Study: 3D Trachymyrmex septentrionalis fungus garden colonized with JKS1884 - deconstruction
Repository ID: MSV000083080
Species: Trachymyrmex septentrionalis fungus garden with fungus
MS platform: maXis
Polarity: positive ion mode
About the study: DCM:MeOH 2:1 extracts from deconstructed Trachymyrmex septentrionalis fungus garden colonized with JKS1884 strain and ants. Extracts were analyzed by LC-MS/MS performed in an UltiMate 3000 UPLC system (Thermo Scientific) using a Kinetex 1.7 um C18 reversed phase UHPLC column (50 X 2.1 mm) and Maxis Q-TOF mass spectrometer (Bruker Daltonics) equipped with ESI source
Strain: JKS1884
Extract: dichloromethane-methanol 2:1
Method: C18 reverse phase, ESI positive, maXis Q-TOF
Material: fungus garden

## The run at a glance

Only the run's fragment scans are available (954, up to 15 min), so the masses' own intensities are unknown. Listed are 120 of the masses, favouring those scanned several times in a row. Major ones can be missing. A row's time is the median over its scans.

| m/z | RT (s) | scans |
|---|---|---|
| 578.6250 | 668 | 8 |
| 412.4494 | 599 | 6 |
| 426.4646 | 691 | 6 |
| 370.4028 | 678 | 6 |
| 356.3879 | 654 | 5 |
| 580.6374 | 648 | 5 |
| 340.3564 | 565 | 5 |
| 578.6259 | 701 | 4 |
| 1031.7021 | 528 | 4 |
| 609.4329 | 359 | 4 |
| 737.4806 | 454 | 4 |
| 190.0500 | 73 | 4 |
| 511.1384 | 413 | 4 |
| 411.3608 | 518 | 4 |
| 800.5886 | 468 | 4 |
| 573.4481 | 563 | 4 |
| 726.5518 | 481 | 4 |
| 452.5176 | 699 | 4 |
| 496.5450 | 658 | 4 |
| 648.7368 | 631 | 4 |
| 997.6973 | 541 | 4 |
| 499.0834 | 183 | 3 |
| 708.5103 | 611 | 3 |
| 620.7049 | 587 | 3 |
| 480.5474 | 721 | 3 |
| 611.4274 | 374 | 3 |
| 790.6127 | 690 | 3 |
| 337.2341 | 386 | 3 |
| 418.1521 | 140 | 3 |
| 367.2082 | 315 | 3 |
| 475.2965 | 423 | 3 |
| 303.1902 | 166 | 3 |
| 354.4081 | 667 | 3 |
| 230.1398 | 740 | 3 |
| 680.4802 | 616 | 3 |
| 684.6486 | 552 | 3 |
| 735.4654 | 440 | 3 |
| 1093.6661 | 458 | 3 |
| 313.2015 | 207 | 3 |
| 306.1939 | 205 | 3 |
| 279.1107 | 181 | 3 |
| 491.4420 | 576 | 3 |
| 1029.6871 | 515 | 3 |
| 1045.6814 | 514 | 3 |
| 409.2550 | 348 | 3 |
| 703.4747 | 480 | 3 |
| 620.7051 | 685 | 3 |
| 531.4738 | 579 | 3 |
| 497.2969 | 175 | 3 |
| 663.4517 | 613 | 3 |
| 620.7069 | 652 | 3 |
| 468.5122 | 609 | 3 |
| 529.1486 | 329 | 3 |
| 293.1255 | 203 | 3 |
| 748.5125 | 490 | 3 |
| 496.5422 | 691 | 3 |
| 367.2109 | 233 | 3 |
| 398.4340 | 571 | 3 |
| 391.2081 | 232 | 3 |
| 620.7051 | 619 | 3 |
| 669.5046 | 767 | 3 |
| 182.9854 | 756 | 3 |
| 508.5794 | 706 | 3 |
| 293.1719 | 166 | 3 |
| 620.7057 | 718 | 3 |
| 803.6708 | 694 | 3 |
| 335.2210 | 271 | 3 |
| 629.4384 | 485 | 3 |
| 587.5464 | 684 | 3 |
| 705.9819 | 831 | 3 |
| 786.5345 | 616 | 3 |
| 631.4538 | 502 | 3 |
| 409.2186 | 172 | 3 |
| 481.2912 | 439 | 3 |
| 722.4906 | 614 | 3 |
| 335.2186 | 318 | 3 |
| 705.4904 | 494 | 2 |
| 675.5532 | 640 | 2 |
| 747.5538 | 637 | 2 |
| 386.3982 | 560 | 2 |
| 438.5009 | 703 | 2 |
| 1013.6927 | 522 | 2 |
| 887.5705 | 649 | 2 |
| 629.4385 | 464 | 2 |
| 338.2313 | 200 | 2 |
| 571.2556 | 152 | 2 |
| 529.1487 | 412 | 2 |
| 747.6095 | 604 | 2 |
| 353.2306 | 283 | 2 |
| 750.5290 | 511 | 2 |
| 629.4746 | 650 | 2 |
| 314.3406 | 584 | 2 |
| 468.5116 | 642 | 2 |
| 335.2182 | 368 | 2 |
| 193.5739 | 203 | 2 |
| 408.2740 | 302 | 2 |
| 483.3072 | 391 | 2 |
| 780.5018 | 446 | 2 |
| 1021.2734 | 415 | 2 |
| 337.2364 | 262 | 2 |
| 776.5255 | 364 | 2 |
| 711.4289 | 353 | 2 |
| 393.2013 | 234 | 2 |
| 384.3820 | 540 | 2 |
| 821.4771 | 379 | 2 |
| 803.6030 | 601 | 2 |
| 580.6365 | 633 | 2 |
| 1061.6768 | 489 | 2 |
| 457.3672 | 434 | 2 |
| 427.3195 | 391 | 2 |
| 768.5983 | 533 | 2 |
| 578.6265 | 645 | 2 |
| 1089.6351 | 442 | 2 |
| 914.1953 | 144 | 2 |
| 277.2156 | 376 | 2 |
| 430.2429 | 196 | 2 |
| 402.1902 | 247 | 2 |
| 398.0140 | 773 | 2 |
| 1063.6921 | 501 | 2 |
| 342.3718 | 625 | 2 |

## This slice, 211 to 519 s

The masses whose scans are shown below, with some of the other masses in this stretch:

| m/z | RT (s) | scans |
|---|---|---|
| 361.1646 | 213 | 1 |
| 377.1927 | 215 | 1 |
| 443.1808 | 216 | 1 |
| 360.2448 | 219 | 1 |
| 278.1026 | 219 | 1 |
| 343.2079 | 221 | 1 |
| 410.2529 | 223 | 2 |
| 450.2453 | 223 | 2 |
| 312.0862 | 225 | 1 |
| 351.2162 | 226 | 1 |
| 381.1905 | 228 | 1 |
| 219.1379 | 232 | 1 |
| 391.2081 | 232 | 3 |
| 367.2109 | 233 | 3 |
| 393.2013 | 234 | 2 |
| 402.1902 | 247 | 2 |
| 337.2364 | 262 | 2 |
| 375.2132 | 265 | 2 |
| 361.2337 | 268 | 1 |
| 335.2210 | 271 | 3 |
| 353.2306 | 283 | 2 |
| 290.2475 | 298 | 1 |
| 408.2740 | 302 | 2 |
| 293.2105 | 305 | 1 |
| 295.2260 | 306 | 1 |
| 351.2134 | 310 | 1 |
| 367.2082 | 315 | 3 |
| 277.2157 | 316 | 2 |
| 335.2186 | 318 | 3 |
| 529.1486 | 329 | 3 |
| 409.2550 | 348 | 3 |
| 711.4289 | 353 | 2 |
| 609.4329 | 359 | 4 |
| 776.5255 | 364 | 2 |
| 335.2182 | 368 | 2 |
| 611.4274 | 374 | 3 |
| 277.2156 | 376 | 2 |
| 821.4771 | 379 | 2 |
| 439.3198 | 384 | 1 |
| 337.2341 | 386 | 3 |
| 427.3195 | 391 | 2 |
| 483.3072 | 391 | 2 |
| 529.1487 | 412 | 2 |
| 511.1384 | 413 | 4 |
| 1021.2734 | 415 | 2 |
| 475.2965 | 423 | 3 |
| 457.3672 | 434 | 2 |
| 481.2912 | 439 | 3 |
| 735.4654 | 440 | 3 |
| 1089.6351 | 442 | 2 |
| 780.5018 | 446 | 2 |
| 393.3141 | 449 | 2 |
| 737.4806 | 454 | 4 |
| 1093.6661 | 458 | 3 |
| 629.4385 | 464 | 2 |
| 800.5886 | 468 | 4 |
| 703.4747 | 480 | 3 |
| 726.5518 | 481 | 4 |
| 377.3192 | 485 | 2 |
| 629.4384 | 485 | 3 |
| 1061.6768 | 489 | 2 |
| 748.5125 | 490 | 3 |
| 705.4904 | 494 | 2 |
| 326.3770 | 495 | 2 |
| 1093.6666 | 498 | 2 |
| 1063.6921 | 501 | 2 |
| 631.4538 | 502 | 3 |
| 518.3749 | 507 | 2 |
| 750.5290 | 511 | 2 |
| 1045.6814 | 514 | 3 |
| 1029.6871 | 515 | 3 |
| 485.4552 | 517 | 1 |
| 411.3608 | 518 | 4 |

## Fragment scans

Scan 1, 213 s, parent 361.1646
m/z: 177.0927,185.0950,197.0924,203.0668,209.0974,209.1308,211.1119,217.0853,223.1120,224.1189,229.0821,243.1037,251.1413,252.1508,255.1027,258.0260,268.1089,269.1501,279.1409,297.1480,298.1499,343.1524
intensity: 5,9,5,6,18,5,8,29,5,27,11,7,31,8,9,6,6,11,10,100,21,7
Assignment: Ion formula C20H25O6+; adduct and structure open. A better scan would help confirm this.

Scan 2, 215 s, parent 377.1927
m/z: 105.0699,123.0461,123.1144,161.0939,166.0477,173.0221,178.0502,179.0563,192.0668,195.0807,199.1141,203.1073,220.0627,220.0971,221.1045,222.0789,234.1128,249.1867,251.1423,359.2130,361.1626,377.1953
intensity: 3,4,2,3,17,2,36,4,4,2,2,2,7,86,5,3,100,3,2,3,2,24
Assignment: Ion formula probably C19H30NaO6+. Another ion of the same compound would help confirm this. Much of the strong signal is not assigned to this ion.

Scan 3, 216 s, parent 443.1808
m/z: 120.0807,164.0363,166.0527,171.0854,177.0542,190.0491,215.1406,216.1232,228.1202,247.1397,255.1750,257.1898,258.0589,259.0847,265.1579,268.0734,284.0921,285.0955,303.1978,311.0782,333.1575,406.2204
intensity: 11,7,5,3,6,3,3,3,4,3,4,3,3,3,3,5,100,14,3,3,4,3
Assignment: Ion formula probably C23H27N2O7+. A better scan would help confirm this. (p = 0.71).
Peak assignments:
  120.0807: C8H10N+
  255.1750: C18H23O+
  284.0921: C16H14NO4+

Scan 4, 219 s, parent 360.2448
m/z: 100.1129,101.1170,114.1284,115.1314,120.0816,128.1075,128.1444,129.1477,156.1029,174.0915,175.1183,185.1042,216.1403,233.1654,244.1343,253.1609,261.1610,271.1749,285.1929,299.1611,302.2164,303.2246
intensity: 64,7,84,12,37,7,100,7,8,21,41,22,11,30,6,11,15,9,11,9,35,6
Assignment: Low-mass fragments fit 156.1029 C8H14NO2+, 128.1444 C8H18N+, 128.1075 C7H14NO+, 120.0816 C8H10N+, 114.1284 C7H16N+, 100.1129 C6H14N+. Formula: undetermined. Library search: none.

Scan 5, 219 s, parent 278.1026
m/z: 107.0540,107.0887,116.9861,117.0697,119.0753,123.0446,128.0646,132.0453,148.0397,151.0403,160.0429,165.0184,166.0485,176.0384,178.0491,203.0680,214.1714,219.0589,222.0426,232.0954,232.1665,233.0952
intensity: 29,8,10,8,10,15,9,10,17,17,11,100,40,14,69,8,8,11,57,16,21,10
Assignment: Ion formula probably C14H16NO5+.

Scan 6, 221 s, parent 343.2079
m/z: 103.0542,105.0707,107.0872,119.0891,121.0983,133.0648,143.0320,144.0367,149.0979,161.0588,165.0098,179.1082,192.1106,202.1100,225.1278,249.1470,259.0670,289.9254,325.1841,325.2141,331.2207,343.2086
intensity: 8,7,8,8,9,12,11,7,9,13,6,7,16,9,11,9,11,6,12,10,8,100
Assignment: Ion formula probably C16H32NaO6+. A better scan would help confirm this.

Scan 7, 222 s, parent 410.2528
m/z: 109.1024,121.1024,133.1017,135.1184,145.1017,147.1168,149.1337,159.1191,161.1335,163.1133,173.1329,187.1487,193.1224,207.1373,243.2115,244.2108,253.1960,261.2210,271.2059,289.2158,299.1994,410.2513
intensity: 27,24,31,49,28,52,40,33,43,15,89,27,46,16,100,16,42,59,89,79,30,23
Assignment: Ion formula probably C22H36NO6+. (p = 0.77).
Peak assignments:
  109.1024: C8H13+
  121.1024: C9H13+
  133.1017: C10H13+
  135.1184: C10H15+
  145.1017: C11H13+
  147.1168: C11H15+
  149.1337: C11H17+
  161.1335: C12H17+
  163.1133: C11H15O+
  173.1329: C13H17+
  187.1487: C14H19+
  193.1224: C12H17O2+
  243.2115: C18H27+
  253.1960: C19H25+
  261.2210: C18H29O+
  271.2059: C19H27O+
  289.2158: C19H29O2+
  410.2513: C22H36NO6+ (precursor)

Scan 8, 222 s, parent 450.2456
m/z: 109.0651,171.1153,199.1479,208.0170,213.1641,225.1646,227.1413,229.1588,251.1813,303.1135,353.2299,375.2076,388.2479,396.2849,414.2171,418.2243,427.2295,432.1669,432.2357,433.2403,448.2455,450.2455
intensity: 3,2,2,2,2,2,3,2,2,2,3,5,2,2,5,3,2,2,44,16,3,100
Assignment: Ion formula probably C22H37NNaO7+. A better scan would help confirm this. (p = 0.79).
Peak assignments:
  109.0651: C7H9O+
  199.1479: C15H19+
  213.1641: C16H21+
  225.1646: C17H21+
  227.1413: C14H20NaO+
  229.1588: C16H21O+
  251.1813: C19H23+
  353.2299: C18H34NaO5+ (loss of C4H3NO2)
  388.2479: C21H35NNaO4+ (loss of CH2O3)
  432.2357: C22H35NNaO6+ (loss of H2O)
  450.2455: C22H37NNaO7+ (precursor)

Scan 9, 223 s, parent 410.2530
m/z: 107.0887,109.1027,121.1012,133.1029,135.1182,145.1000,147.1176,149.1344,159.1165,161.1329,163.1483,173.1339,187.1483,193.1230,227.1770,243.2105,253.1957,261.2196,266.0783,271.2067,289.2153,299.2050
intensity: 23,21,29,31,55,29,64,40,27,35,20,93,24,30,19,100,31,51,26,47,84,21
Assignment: Ion formula probably C22H36NO6+. (p = 0.77).
Peak assignments:
  121.1012: C9H13+
  135.1182: C10H15+
  147.1176: C11H15+
  159.1165: C12H15+
  161.1329: C12H17+
  163.1483: C12H19+
  173.1339: C13H17+
  187.1483: C14H19+
  193.1230: C12H17O2+
  243.2105: C18H27+
  253.1957: C19H25+
  266.0783: C13H14O6+•
  271.2067: C19H27O+

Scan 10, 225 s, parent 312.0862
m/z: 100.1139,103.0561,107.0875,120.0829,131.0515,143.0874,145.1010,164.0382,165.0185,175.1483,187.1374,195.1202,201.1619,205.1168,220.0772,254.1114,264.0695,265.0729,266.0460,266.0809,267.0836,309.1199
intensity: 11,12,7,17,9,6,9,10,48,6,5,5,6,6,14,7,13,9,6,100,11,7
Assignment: Ion formula probably C17H14NO5+. (p = 0.73).
Peak assignments:
  165.0185: C8H5O4+
  220.0772: C15H10NO+ (loss of C2H4O4)
  266.0460: C15H8NO4+ (loss of C2H6O)
  266.0809: C16H12NO3+ (loss of CH2O2)

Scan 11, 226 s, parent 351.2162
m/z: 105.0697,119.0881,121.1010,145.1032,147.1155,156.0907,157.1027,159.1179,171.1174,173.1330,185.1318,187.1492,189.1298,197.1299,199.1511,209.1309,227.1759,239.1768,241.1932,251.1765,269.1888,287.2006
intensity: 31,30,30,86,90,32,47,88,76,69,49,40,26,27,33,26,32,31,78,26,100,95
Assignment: Ion formula C20H31O5+; adduct and structure open.

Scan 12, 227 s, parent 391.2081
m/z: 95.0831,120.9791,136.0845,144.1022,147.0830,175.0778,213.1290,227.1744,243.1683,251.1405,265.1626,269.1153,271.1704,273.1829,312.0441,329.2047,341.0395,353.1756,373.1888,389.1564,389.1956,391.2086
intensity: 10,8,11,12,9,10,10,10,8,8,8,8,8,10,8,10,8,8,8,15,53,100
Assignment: Ion formula probably C20H32NaO6+.

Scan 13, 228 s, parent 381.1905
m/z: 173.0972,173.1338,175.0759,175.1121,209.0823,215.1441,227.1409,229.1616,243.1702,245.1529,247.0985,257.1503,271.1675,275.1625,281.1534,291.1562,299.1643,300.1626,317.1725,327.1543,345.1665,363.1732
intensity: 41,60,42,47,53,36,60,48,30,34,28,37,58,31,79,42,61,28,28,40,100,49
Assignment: Low-mass fragments fit 173.1338 C13H17+. Formula: undetermined. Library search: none.

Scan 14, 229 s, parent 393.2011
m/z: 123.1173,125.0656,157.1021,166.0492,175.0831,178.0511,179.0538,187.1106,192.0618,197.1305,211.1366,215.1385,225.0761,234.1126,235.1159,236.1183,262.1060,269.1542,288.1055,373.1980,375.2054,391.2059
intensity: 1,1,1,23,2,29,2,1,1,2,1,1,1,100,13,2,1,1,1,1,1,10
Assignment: C20H29N2O6+; most likely C20H28N2O6 as [M+H]+. No structure assigned. A better scan would help confirm this. (p = 0.78).
Peak assignments:
  178.0511: C9H8NO3+
  234.1126: C13H16NO3+

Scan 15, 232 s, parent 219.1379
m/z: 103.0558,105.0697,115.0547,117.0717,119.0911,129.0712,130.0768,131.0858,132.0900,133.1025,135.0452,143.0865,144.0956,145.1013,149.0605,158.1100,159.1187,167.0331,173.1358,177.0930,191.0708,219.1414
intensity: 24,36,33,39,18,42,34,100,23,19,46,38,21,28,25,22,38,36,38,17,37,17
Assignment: C14H19O2+; most likely C14H18O2 as [M+H]+. No structure assigned.

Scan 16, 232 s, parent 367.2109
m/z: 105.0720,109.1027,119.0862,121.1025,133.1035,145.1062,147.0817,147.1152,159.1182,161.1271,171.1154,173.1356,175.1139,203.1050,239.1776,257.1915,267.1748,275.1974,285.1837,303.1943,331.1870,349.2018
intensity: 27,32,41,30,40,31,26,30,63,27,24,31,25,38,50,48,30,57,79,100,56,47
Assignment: C20H31O6+; most likely C20H30O6 as [M+H]+. No structure assigned.

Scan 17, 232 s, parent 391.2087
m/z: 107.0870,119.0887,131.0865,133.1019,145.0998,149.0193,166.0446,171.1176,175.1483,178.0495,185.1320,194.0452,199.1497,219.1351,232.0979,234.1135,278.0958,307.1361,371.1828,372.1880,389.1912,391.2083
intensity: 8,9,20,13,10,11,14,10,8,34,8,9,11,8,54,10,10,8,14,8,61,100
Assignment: Ion formula probably C20H32NaO6+.

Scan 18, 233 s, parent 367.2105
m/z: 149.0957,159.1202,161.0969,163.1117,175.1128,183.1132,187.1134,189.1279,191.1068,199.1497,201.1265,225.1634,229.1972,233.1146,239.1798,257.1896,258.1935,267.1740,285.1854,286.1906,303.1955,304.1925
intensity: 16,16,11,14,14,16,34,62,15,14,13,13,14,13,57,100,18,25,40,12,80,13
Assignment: C20H31O6+; most likely C20H30O6 as [M+H]+. No structure assigned. (p = 0.98).
Peak assignments:
  149.0957: C10H13O+
  161.0969: C11H13O+
  163.1117: C11H15O+
  175.1128: C12H15O+
  187.1134: C13H15O+
  189.1279: C13H17O+
  191.1068: C12H15O2+
  199.1497: C15H19+
  225.1634: C17H21+
  229.1972: C17H25+
  239.1798: C18H23+
  267.1740: C19H23O+
  285.1854: C19H25O2+
  303.1955: C19H27O3+ (loss of CH2O2 + H2O)

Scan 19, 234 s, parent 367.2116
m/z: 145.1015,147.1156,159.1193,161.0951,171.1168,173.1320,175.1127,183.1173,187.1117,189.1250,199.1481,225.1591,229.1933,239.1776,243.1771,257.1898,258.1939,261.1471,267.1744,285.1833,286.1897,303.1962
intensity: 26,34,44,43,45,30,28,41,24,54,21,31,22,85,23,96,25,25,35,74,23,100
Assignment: Ion formula C20H31O6+; adduct and structure open. A better scan would help confirm this.

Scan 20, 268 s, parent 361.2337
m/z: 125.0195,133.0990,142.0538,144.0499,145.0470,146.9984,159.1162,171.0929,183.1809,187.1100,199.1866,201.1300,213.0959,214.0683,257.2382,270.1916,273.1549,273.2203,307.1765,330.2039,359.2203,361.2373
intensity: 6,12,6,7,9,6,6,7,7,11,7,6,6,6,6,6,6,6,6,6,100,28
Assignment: Ion formula C20H34NaO4+; adduct and structure open.

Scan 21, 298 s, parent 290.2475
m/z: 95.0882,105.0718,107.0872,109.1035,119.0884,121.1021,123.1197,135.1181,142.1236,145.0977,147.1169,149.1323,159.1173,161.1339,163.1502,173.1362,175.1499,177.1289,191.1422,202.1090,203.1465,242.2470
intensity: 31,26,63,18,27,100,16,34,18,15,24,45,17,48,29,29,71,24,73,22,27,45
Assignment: Low-mass fragments fit 161.1339 C12H17+, 159.1173 C12H15+, 149.1323 C11H17+, 147.1169 C11H15+, 142.1236 C8H16NO+, 135.1181 C10H15+, 121.1021 C9H13+. Formula: undetermined. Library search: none.

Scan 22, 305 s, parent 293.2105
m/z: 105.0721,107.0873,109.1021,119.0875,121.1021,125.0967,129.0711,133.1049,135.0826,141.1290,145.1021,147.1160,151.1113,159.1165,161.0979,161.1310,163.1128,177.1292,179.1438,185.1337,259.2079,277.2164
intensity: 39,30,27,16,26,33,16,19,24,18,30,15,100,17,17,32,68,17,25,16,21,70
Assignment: Ion formula probably C18H29O3+.

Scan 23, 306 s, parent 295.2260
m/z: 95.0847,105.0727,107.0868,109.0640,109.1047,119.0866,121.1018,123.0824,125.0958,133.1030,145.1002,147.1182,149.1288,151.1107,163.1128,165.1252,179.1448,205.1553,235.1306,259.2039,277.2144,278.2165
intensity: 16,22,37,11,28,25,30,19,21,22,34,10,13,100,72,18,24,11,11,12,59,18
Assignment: Ion formula C18H31O3+; adduct and structure open. A better scan would help confirm this.

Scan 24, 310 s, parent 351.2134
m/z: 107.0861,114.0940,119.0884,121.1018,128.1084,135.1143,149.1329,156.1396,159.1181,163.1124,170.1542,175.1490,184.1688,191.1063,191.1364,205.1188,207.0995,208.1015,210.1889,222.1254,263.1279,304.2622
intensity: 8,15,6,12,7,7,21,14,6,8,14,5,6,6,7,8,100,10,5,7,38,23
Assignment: Low-mass fragments fit 159.1181 C12H15+, 156.1396 C9H18NO+, 149.1329 C11H17+, 128.1084 C7H14NO+, 121.1018 C9H13+, 107.0861 C8H11+. Formula: undetermined. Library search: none.

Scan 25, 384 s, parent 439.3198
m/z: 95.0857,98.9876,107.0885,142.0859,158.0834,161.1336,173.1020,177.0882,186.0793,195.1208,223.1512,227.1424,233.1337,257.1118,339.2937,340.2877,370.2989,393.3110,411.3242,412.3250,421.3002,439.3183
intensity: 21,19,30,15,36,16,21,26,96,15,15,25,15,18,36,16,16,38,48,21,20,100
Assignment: Low-mass fragments fit 161.1336 C12H17+, 95.0857 C7H11+. Formula: undetermined. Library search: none.

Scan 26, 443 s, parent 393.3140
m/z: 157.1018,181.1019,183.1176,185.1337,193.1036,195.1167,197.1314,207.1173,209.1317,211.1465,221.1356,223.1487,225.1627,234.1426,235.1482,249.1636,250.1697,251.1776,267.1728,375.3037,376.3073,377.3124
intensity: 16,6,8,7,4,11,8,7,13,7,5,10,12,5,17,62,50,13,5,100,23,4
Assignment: Ion formula probably C28H41O+. Another ion of the same compound would help confirm this.

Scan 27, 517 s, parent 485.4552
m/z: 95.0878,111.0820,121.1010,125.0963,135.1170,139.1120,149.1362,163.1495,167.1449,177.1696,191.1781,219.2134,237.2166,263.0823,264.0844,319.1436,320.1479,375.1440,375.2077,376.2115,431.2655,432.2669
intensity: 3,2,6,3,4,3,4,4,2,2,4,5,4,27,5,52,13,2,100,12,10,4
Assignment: C30H61O4+; most likely C30H60O4 as [M+H]+. No structure assigned. Much of the strong signal is not assigned to this ion.

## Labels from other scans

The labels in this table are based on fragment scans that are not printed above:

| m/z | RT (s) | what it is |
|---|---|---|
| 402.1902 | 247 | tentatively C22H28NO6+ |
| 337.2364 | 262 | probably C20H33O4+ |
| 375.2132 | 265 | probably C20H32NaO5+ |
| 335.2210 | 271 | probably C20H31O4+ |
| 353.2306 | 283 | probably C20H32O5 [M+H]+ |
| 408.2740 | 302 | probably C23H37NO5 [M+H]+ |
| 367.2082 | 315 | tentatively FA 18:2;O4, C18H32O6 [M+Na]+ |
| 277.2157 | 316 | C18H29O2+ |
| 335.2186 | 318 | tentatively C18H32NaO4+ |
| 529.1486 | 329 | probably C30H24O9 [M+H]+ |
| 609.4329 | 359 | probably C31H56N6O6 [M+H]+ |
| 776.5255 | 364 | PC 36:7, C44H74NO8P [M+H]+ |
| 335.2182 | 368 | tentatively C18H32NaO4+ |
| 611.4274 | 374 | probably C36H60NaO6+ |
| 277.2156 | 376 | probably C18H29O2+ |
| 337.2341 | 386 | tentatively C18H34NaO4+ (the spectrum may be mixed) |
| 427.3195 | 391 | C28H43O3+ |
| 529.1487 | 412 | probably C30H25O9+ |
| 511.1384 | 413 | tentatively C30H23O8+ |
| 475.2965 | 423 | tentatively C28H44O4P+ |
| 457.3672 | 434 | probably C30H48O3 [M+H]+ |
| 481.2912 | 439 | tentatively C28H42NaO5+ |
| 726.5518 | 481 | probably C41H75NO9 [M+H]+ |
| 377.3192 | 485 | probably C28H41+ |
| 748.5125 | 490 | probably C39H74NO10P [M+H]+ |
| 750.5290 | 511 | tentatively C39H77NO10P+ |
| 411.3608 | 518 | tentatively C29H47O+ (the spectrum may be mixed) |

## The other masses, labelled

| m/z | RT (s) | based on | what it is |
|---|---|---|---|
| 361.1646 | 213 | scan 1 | probably C20H25O6+ |
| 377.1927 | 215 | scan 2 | tentatively C19H30NaO6+ (the spectrum may be mixed) |
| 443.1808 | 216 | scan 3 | tentatively C23H27N2O7+ |
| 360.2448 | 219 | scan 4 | not assigned |
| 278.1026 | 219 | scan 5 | tentatively C14H16NO5+ |
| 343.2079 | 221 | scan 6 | tentatively C16H32NaO6+ |
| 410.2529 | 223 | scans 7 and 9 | tentatively C22H36NO6+ |
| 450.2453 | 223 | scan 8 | tentatively C22H37NNaO7+ |
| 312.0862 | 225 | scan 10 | tentatively C17H14NO5+ |
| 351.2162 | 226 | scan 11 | probably C20H31O5+ |
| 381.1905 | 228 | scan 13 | not assigned |
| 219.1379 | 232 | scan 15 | probably C14H18O2 [M+H]+ |
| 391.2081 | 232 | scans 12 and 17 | tentatively C20H32NaO6+ |
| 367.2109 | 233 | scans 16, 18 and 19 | probably C20H30O6 [M+H]+ |
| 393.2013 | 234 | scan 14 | probably C20H28N2O6 [M+H]+ |
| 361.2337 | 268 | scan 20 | probably C20H34NaO4+ |
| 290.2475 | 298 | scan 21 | not assigned |
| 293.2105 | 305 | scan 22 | tentatively C18H29O3+ |
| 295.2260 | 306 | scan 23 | probably C18H31O3+ |
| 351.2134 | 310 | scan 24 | not assigned |
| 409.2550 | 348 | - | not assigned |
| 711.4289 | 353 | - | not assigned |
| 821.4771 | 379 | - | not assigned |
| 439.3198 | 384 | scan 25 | not assigned |
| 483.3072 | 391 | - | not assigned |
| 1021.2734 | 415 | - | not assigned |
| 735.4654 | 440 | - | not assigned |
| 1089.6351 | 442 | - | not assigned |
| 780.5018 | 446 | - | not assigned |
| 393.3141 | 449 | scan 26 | tentatively C28H41O+ |
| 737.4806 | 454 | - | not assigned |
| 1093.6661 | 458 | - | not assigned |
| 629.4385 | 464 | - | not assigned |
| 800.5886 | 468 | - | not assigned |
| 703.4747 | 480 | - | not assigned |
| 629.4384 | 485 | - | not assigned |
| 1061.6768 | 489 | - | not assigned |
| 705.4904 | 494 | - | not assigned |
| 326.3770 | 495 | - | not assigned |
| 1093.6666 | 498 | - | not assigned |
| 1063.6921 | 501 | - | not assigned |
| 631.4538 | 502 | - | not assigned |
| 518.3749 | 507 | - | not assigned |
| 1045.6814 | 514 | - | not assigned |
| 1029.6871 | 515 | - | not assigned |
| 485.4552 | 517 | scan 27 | probably C30H60O4 [M+H]+ (the spectrum may be mixed) |